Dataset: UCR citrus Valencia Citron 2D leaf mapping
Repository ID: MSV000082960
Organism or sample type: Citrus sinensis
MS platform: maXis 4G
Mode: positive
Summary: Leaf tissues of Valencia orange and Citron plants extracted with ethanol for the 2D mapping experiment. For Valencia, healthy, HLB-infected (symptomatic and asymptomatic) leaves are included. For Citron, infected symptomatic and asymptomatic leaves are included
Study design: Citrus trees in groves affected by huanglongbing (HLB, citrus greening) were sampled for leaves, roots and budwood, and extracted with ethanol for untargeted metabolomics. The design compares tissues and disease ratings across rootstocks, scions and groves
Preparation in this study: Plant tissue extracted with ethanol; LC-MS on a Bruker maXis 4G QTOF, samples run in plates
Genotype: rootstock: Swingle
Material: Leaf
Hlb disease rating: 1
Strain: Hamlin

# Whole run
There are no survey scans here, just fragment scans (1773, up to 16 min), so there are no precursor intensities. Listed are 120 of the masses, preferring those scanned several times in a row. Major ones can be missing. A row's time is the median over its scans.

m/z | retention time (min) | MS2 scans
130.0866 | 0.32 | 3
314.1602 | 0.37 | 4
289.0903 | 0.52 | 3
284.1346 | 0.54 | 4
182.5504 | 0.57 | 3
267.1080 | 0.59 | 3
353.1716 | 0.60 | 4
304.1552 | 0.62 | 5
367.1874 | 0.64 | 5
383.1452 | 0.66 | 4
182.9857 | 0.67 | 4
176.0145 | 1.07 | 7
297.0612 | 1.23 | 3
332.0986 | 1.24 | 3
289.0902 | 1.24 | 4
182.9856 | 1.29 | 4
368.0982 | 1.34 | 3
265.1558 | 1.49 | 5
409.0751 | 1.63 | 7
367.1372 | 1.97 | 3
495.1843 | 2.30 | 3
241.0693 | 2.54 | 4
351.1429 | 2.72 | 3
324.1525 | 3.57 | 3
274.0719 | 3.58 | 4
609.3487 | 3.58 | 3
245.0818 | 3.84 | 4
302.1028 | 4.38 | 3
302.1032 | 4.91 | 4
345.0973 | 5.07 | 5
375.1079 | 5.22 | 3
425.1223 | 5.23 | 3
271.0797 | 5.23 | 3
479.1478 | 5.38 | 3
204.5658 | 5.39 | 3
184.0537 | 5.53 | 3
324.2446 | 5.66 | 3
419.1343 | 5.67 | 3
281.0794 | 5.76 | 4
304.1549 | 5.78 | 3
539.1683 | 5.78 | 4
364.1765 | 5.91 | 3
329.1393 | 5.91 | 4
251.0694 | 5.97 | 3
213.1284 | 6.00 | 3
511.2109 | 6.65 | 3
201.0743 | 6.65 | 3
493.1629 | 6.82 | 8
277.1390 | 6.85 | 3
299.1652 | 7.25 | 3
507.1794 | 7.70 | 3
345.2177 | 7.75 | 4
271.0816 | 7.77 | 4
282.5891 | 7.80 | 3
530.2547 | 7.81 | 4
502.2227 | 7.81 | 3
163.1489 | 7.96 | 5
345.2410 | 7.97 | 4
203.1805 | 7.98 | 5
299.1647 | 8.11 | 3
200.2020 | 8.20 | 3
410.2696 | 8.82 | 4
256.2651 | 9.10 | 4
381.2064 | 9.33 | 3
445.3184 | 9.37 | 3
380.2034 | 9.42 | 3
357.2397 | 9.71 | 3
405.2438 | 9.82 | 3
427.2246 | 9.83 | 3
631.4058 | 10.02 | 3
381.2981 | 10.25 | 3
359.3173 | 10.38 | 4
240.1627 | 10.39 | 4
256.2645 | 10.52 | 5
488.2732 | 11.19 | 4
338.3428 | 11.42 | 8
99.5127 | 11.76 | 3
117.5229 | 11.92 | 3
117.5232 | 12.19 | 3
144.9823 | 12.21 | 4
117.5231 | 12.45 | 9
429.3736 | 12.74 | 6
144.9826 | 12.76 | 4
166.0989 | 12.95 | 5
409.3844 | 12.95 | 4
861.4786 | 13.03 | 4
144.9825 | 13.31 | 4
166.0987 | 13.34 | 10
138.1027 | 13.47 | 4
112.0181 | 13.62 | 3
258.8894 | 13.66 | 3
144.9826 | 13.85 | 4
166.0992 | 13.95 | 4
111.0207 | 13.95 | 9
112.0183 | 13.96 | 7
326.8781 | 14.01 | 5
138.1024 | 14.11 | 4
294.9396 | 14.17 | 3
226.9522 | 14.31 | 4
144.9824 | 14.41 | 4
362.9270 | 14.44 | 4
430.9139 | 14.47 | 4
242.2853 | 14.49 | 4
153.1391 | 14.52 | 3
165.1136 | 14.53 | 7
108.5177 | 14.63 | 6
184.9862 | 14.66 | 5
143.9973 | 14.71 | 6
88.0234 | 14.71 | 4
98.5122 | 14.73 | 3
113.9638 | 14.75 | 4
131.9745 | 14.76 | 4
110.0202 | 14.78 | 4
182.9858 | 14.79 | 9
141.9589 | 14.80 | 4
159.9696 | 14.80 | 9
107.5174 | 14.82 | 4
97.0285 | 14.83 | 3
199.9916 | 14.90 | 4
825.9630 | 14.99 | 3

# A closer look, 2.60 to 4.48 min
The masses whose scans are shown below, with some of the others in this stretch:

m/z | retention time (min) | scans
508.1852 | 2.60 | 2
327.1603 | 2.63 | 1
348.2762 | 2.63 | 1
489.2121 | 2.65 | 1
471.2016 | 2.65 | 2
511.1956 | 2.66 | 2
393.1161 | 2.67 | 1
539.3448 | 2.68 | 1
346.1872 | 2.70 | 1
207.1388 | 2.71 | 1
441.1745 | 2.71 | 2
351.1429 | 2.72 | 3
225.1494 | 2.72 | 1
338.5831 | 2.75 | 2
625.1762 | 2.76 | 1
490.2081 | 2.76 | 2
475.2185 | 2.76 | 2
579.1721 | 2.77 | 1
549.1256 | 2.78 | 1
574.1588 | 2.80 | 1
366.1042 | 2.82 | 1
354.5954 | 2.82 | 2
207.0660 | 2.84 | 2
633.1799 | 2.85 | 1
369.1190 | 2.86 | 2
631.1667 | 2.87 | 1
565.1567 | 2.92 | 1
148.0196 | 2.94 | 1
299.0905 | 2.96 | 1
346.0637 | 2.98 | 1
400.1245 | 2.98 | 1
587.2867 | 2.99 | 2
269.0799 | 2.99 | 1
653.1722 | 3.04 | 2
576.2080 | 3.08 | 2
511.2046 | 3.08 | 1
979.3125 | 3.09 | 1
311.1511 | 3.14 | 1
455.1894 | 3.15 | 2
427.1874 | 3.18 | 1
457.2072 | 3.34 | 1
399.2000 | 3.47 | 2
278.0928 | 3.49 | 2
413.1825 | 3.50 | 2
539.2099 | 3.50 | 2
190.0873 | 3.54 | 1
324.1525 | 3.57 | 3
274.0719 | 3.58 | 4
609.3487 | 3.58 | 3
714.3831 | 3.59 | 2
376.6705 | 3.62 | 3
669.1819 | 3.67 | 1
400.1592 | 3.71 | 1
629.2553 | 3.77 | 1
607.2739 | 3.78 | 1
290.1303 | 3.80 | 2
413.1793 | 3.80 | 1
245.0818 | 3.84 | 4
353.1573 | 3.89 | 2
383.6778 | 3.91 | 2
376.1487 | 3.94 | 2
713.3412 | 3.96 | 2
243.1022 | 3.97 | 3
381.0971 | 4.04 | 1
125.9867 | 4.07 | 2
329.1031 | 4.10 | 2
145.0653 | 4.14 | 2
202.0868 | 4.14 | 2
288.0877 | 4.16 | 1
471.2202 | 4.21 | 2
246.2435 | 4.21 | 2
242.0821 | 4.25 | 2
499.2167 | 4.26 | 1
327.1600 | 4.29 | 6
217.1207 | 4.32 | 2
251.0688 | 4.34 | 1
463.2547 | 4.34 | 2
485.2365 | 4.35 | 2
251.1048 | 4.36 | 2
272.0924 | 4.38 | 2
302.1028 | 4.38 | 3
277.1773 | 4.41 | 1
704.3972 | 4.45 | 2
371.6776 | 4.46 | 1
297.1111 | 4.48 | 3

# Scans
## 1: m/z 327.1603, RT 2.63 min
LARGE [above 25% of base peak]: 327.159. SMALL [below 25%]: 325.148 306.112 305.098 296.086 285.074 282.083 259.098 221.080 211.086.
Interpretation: Best ion formula, uncertain: C20H23O4+. This scan alone may not settle the call.

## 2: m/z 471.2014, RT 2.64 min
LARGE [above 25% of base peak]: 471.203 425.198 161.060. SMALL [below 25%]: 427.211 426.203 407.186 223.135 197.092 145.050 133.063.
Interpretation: Likely Limonin, CC1(C)OC2CC(=O)OCC23C1CC(=O)C1(C)C3CCC2(C)C(c3ccoc3)OC(=O)C3OC321 (C26H30O8, [M+H]+). Estimated probability 0.78.
Assigned peaks:
471.203 precursor
427.211 C25H31O6+
425.198 C25H29O6+
407.186 C25H27O5+
223.135 C13H19O3+
161.060 C10H9O2+
145.050 C6H9O4+
Structure candidates for C26H30O8 [M+H]+, most likely first:
0.78 Limonin, CC1(C)OC2CC(=O)OCC23C1CC(=O)C1(C)C3CCC2(C)C(c3ccoc3)OC(=O)C3OC321
0.04 CC1(C)OC2CC(=O)OCC23C1CC(=O)C1(C)C3CCC2(C)C(c3ccco3)OC(=O)C3OC321
0.03 CC1(C)OC2CCC(=O)OC23C1CC(=O)C1(C)C3CCC2(C)C(c3ccoc3)OC(=O)C3OC321
0.03 CC1(O)CC2CC(=O)OCC23C1CC(=O)C1(C)C3CCC2(C)C(c3ccoc3)OC(=O)C3OC321
0.12 other

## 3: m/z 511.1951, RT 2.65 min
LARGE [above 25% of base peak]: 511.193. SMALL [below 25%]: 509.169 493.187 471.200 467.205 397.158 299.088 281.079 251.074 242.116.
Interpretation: Best ion formula, uncertain: C26H32NaO9+. This scan alone may not settle the call. Estimated probability 0.76.
Assigned peaks:
511.193 precursor
493.187 C26H30NaO8+
467.205 C25H32NaO7+
299.088 C15H16NaO5+

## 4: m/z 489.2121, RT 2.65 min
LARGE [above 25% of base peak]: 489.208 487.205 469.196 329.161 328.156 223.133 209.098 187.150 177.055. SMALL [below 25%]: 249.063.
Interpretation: Best ion formula, uncertain: C26H33O9+. This scan alone may not settle the call. Some main peaks are unassigned, so the spectrum may be mixed.

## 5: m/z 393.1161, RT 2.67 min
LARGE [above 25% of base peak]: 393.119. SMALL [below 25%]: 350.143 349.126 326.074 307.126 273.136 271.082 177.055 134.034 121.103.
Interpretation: Best ion formula, uncertain: C17H22NaO9+. This scan alone may not settle the call.

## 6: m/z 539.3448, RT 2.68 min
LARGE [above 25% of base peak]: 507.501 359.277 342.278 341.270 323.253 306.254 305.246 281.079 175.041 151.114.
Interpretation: Not annotated.

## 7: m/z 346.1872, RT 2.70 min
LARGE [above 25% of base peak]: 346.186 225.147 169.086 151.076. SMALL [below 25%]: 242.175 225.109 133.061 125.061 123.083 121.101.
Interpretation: Best ion formula, uncertain: C16H28NO7+. This ion alone may not settle the call. Estimated probability 0.51.
Assigned peaks:
346.186 precursor
242.175 C13H24NO3+
225.147 C13H21O3+
169.086 C9H13O3+
151.076 C9H11O2+
125.061 C7H9O2+
121.101 C9H13+

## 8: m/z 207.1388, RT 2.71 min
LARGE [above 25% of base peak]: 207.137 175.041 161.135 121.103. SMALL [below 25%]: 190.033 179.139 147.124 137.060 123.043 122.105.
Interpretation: The ion is C13H19O2+. This scan alone may not settle the call.

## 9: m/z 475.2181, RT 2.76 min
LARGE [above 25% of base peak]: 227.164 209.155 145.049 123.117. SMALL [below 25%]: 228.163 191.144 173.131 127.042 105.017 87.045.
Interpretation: C22H35O11+; most likely C22H34O11 as [M+H]+. No structure assigned. Estimated probability 0.85.
Assigned peaks:
227.164 C13H23O3+
209.155 C13H21O2+
191.144 C13H19O+
145.049 C6H9O4+
123.117 C9H15+
105.017 C3H5O4+
87.045 C4H7O2+

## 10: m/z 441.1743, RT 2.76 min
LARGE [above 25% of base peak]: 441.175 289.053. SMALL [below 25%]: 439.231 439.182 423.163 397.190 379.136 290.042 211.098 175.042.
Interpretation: Best ion formula, uncertain: C19H30NaO10+. This scan alone may not settle the call. Estimated probability 0.86.
Assigned peaks:
441.175 precursor
423.163 C19H28NaO9+
211.098 C11H15O4+

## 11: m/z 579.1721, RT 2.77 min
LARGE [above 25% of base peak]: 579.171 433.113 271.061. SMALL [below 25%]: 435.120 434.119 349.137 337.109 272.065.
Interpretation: Tentatively Isorhoifolin, CC1OC(OCC2OC(Oc3cc(O)c4c(=O)cc(-c5ccc(O)cc5)oc4c3)C(O)C(O)C2O)C(O)C(O)C1O or a related isomer (C27H30O14, [M+H]+). Estimated probability 0.68.
Assigned peaks:
579.171 precursor
433.113 C21H21O10+
271.061 C15H11O5+

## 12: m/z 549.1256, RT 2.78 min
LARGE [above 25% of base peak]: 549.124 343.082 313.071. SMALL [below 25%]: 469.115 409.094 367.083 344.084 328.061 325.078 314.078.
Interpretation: The ion is C25H25O14+. This scan alone may not settle the call. Estimated probability 0.95.
Assigned peaks:
549.124 precursor
469.115 C24H21O10+
343.082 C18H15O7+
325.078 C11H17O11+
313.071 C17H13O6+

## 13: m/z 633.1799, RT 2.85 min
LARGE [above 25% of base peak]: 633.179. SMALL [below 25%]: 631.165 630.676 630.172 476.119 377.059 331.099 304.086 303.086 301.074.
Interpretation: The ion is C28H34NaO15+.

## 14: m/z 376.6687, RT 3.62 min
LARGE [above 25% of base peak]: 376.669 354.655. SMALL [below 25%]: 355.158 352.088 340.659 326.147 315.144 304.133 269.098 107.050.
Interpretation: Reads as inorganic or metal-containing ion. This scan alone may not settle the call. Estimated probability 0.78.

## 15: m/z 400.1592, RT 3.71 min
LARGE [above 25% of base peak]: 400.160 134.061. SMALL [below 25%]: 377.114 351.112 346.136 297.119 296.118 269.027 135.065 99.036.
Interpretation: Best ion formula, uncertain: C18H26NO9+. This scan alone may not settle the call. Estimated probability 0.83.
Assigned peaks:
400.160 precursor
269.027 C11H9O8+
134.061 C8H8NO+

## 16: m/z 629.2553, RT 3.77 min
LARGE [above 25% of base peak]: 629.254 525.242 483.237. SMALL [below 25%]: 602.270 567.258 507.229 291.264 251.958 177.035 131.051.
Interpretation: Best ion formula, uncertain: C31H42NaO12+. This scan alone may not settle the call.

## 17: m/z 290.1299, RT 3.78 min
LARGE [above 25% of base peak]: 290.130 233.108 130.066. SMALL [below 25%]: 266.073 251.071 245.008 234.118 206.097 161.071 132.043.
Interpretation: C18H16N3O+; most likely C18H15N3O as [M+H]+. No structure assigned. This scan alone may not settle the call. Estimated probability 0.85.
Assigned peaks:
290.130 precursor
233.108 C16H13N2+
206.097 C15H12N+
161.071 C9H9N2O+
130.066 C9H8N+

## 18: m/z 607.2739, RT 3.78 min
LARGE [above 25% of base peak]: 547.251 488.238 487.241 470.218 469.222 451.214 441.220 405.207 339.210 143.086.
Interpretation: Best ion formula, uncertain: C31H43O12+. Estimated probability 0.83.
Assigned peaks:
547.251 C29H39O10+
469.222 C27H33O7+
451.214 C20H35O11+
143.086 C11H11+

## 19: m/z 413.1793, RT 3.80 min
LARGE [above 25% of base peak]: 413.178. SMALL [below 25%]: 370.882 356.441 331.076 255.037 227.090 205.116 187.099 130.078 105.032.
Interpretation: Best ion formula, uncertain: C20H29O9+. This scan alone may not settle the call.

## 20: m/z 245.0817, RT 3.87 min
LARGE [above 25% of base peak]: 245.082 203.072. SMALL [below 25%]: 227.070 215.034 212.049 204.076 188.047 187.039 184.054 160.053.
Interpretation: The ion is C14H13O4+. This scan alone may not settle the call.

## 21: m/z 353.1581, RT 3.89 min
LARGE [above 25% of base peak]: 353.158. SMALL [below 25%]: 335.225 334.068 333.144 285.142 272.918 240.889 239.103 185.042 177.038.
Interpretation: Best ion formula, uncertain: C16H26NaO7+. This scan alone may not settle the call.

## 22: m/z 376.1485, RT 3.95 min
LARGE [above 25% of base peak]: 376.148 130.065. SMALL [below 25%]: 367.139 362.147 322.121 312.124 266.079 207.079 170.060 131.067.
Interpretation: Best ion formula, uncertain: C22H22N3OS+. This scan alone may not settle the call. Estimated probability 0.71.
Assigned peaks:
376.148 precursor
170.060 C11H8NO+
130.065 C9H8N+

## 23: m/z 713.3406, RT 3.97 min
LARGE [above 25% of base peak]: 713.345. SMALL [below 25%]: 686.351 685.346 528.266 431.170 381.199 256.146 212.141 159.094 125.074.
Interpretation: C37H45N8O7+; most likely C37H44N8O7 as [M+H]+. No structure assigned. Estimated probability 0.93. Likely class: Carboxylic acids and derivatives. This scan alone may not settle the call.
Assigned peaks:
713.345 precursor
685.346 C36H45N8O6+
Structure candidates for C37H44N8O7 [M+H]+, most likely first:
0.19 CC1NC(=O)CNC(=O)CNC(=O)C(Cc2ccccc2)NC(=O)C(Cc2c[nH]c3ccccc23)NC(=O)C2CCCN2C(=O)C2CCCN2C1=O (in silico)
0.81 other

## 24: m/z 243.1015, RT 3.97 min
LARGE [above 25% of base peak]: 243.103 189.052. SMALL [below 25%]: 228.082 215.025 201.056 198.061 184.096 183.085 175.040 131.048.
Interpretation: The ion is C15H15O3+.

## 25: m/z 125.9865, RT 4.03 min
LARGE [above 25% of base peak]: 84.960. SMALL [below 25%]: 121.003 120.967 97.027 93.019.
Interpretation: Reads as calcium adduct ion (CaC3H4NO2+). This scan alone may not settle the call. Estimated probability 0.85.

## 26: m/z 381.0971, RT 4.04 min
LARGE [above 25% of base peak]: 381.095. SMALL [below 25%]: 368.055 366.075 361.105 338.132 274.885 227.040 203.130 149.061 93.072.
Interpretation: Best ion formula, uncertain: C19H18NaO7+. This scan alone may not settle the call.

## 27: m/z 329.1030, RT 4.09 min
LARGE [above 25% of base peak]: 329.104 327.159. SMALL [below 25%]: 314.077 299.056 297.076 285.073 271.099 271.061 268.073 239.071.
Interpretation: C18H17O6+; most likely C18H16O6 as [M+H]+. No structure assigned. Estimated probability 0.95. Likely class: Flavonoids.
Assigned peaks:
329.104 precursor
299.056 C16H11O6+
297.076 C17H13O5+
285.073 C16H13O5+
271.099 C16H15O4+
271.061 C15H11O5+
239.071 C15H11O3+

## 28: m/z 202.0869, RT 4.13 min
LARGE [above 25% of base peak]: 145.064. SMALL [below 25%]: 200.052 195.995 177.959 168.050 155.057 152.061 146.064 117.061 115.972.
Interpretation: Best ion formula, uncertain: C12H12NO2+. Estimated probability 0.84.
Assigned peaks:
145.064 C10H9O+

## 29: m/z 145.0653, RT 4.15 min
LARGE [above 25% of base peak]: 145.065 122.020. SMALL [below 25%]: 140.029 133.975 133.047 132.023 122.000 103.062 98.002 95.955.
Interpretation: Best ion formula, uncertain: C10H9O+. May be an in-source fragment.

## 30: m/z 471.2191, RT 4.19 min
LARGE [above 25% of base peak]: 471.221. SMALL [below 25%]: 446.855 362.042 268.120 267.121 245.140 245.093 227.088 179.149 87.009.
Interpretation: Best ion formula, uncertain: C21H36NaO10+. This scan alone may not settle the call. Estimated probability 0.85.
Assigned peaks:
471.221 precursor
245.140 C12H21O5+
227.088 C9H16NaO5+

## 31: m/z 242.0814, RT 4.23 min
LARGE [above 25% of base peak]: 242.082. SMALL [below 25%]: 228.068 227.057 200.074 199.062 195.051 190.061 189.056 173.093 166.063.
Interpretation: Best ion formula, uncertain: C14H12NO3+. Estimated probability 0.79.

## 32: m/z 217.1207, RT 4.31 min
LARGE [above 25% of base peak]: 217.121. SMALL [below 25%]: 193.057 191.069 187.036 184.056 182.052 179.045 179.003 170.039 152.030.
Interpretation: The ion is C12H18NaO2+. This ion alone may not settle the call.

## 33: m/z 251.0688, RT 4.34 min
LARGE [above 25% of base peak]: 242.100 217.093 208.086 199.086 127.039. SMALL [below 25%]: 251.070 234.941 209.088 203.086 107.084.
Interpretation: The ion is C14H12NaO3+. This ion alone may not settle the call. Some main peaks are unassigned, so the spectrum may be mixed.

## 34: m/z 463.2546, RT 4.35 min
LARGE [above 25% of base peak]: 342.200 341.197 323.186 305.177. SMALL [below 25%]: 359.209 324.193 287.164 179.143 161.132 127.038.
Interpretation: By mass alone: 161.132 C12H17+.

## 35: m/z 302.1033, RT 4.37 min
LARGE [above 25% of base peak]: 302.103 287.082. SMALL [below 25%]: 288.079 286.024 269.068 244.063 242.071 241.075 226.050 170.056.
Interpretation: The ion is C16H16NO5+. This scan alone may not settle the call.

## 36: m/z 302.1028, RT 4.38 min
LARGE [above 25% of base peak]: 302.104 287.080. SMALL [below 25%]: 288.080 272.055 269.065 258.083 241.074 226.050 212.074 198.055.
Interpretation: The ion is C16H16NO5+. This scan alone may not settle the call. Estimated probability 0.98.
Assigned peaks:
302.104 precursor
272.055 C14H10NO5+
226.050 C13H8NO3+
198.055 C12H8NO2+
Structure candidates for C16H15NO5 [M+H]+, most likely first:
0.13 Citrusinine I, COc1cc(O)c2c(=O)c3cccc(O)c3n(C)c2c1OC
0.08 Citpressine I, COc1cc(O)c2c(=O)c3ccc(O)c(OC)c3n(C)c2c1
0.05 1,5-dihydroxy-2,3-dimethoxy-10-methyl-9-acridone, COc1cc2c(c(O)c1OC)c(=O)c1cccc(O)c1n2C
0.04 grandisine I, COc1cc(O)c2c(=O)c3ccc(OC)c(O)c3n(C)c2c1
0.70 other

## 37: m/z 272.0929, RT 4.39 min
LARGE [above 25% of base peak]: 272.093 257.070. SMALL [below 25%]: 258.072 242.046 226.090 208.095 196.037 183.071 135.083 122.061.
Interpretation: C15H14NO4+; most likely C15H13NO4 as [M+H]+. No structure assigned. This scan alone may not settle the call. Estimated probability 0.74.
Assigned peaks:
272.093 precursor
242.046 C13H8NO4+
122.061 C7H8NO+

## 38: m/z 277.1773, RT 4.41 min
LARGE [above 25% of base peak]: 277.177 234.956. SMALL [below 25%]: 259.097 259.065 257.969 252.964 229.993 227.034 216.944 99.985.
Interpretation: Best ion formula, uncertain: C17H25O3+. This spectrum alone may not be enough to confirm it.

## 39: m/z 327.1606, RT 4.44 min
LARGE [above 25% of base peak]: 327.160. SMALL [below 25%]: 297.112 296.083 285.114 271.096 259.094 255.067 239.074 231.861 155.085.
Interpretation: The ion is C20H23O4+. This scan alone may not settle the call.

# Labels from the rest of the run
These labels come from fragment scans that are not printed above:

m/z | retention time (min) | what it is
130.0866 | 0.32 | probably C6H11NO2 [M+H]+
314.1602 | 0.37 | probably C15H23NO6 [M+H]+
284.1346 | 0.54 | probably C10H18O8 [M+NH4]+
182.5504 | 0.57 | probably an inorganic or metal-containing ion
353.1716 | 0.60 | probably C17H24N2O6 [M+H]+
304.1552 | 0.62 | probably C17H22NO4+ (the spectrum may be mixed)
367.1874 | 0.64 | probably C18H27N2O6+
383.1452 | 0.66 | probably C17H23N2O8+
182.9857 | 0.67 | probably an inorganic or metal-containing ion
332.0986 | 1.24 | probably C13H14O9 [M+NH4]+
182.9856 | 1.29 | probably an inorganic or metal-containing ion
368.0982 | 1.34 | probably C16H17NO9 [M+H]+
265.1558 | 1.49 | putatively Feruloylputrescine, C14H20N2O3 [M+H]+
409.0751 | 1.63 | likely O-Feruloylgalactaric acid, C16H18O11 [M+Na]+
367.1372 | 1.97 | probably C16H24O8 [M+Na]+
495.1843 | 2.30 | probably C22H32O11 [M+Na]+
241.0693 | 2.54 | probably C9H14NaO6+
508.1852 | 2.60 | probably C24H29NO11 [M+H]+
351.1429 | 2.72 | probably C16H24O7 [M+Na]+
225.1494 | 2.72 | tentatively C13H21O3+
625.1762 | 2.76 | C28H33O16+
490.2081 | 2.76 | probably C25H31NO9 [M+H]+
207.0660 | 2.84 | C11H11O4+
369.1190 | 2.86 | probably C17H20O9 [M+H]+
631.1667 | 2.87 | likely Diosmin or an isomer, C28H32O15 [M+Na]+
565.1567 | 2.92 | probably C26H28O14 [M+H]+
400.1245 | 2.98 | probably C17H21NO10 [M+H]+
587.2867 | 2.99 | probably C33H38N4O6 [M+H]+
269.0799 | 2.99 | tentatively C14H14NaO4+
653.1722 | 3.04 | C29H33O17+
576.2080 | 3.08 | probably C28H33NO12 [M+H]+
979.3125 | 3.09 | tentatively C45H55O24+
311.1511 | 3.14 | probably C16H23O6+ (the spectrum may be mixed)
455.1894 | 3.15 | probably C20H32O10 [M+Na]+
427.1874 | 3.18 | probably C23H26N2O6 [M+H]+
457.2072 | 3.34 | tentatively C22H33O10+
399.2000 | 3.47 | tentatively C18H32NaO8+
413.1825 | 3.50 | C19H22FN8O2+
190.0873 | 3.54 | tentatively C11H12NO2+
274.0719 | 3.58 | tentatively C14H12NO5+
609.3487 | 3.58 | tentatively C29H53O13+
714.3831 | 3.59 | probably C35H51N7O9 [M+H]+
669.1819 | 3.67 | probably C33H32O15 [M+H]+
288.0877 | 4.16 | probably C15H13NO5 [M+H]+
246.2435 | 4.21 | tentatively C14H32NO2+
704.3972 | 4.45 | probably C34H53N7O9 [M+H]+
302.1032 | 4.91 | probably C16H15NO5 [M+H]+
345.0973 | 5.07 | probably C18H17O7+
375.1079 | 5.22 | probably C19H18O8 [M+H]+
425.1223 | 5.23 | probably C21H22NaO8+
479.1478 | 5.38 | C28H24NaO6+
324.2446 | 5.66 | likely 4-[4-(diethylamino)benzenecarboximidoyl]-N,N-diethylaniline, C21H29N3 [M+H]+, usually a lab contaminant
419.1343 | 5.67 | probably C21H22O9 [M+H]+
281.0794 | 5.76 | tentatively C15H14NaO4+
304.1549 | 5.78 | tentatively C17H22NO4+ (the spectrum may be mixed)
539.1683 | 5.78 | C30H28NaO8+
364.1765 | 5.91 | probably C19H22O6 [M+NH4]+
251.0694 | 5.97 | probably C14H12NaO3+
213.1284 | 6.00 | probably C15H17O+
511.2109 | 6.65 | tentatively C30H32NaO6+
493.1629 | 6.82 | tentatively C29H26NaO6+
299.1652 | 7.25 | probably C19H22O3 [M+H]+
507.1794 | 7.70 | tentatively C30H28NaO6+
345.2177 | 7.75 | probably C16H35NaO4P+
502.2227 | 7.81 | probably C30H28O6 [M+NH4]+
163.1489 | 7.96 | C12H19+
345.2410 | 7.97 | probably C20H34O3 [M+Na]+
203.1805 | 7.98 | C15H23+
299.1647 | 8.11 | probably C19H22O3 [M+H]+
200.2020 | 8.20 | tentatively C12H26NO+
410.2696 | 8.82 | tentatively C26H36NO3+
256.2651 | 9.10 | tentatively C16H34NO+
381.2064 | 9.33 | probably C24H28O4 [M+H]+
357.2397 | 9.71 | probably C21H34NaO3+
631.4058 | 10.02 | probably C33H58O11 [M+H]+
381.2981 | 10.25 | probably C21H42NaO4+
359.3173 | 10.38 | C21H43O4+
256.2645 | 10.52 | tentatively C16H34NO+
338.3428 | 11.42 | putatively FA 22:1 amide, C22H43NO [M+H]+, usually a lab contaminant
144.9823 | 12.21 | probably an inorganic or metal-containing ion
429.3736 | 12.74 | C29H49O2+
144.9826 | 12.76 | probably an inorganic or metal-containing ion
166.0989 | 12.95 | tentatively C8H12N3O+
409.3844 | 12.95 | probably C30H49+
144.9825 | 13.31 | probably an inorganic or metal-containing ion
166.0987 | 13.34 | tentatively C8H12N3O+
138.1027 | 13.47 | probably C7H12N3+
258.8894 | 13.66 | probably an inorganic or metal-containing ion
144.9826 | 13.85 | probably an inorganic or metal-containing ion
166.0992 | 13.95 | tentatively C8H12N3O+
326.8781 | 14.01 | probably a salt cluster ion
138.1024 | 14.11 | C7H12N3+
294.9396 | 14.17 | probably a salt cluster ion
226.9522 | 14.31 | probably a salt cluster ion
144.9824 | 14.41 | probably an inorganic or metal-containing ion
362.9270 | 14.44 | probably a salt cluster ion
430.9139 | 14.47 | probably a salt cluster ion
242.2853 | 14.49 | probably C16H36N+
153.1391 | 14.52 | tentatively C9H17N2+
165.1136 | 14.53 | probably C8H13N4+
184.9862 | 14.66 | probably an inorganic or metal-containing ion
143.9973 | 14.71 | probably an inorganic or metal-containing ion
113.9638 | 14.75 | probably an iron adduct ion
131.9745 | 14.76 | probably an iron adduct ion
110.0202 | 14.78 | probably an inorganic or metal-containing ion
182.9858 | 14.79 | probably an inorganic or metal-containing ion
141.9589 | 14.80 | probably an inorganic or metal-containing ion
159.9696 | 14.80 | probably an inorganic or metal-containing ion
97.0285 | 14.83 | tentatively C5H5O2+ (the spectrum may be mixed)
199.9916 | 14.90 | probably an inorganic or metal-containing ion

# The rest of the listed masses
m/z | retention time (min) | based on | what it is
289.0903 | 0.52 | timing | probably [M+Na]+ of the molecule that gives 284.1346 (C10H18O8)
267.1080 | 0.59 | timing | probably [M+H]+ of the molecule that gives 284.1346 (C10H18O8)
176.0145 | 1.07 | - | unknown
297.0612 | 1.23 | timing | probably [M+H-H2O]+ of the molecule that gives 332.0986 (C13H14O9)
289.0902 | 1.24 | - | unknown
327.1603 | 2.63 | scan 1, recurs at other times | tentatively C20H23O4+ (perhaps background, or a peak's tail)
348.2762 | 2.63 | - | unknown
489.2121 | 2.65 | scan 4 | tentatively C26H33O9+ (the spectrum may be mixed)
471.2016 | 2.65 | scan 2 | likely Limonin, C26H30O8 [M+H]+
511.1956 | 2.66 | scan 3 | tentatively C26H32NaO9+
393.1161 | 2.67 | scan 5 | tentatively C17H22NaO9+
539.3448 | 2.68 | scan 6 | unknown
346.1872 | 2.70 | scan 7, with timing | probably [M+NH4]+ of the molecule that gives 351.1429 (C16H24O7)
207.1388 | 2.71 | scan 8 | probably C13H19O2+
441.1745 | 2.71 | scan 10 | tentatively C19H30NaO10+
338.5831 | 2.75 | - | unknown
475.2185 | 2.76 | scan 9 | probably C22H34O11 [M+H]+
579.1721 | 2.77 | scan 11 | tentatively Isorhoifolin or an isomer, C27H30O14 [M+H]+
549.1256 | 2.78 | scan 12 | probably C25H25O14+
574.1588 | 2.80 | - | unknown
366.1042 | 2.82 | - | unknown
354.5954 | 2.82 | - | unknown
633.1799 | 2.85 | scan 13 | probably C28H34NaO15+
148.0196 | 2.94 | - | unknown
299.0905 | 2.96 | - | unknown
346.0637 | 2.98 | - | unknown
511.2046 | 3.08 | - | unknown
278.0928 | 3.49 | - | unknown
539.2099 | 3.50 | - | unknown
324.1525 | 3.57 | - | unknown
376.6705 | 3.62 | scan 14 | probably an inorganic or metal-containing ion
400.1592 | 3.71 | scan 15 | tentatively C18H26NO9+
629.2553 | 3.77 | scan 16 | tentatively C31H42NaO12+
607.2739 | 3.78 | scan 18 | tentatively C31H43O12+
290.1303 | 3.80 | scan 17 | probably C18H15N3O [M+H]+
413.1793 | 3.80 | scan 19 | tentatively C20H29O9+
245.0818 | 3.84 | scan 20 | probably C14H13O4+
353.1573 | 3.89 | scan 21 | tentatively C16H26NaO7+
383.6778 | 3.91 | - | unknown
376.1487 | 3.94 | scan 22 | tentatively C22H22N3OS+
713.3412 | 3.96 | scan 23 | probably C37H44N8O7 [M+H]+
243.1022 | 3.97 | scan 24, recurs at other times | probably C15H15O3+ (perhaps background, or a peak's tail)
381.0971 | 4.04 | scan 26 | tentatively C19H18NaO7+
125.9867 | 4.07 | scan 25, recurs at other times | probably a calcium adduct ion (perhaps background, or a peak's tail)
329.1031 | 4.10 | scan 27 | probably C18H16O6 [M+H]+
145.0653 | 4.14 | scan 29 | tentatively C10H9O+
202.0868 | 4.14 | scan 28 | tentatively C12H12NO2+
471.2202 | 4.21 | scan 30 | tentatively C21H36NaO10+
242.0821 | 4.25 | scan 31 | tentatively C14H12NO3+
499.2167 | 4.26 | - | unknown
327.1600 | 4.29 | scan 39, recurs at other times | probably C20H23O4+ (perhaps background, or a peak's tail)
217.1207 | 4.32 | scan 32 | probably C12H18NaO2+
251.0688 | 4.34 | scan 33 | probably C14H12NaO3+ (the spectrum may be mixed)
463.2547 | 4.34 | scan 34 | unknown
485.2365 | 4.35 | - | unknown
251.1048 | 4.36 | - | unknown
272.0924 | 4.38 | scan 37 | probably C15H13NO4 [M+H]+
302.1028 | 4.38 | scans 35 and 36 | probably C16H16NO5+
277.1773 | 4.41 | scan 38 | tentatively C17H25O3+
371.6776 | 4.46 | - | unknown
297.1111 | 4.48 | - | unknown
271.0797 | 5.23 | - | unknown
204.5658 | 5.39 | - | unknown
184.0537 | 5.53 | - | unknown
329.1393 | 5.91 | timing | probably [M+H-H2O]+ of the molecule that gives 364.1765 (C19H22O6)
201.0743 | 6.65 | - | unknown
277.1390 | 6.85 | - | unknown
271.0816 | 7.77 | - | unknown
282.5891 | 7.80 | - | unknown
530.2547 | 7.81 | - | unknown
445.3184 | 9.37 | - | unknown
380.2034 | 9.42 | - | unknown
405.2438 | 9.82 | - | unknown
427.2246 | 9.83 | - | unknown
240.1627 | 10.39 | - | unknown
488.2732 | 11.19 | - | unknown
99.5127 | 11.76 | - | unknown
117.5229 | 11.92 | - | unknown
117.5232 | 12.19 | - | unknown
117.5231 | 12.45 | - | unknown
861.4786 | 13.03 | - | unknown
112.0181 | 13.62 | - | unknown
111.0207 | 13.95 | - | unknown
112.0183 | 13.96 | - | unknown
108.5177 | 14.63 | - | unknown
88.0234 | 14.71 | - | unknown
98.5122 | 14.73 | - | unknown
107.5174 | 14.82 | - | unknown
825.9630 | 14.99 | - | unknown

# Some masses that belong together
- At 0.54 min, 3 masses probably come from one molecule, C10H18O8: 284.1346 [M+NH4]+, 267.1080 [M+H]+ and 289.0903 [M+Na]+.
- At 1.24 min, 2 masses probably come from one molecule, C13H14O9: 332.0986 [M+NH4]+ and 297.0612 [M+H-H2O]+.
- At 2.72 min, 2 masses probably come from one molecule, C16H24O7: 351.1429 [M+Na]+ and 346.1872 [M+NH4]+.
- At 5.91 min, 2 masses probably come from one molecule, C19H22O6: 364.1765 [M+NH4]+ and 329.1393 [M+H-H2O]+.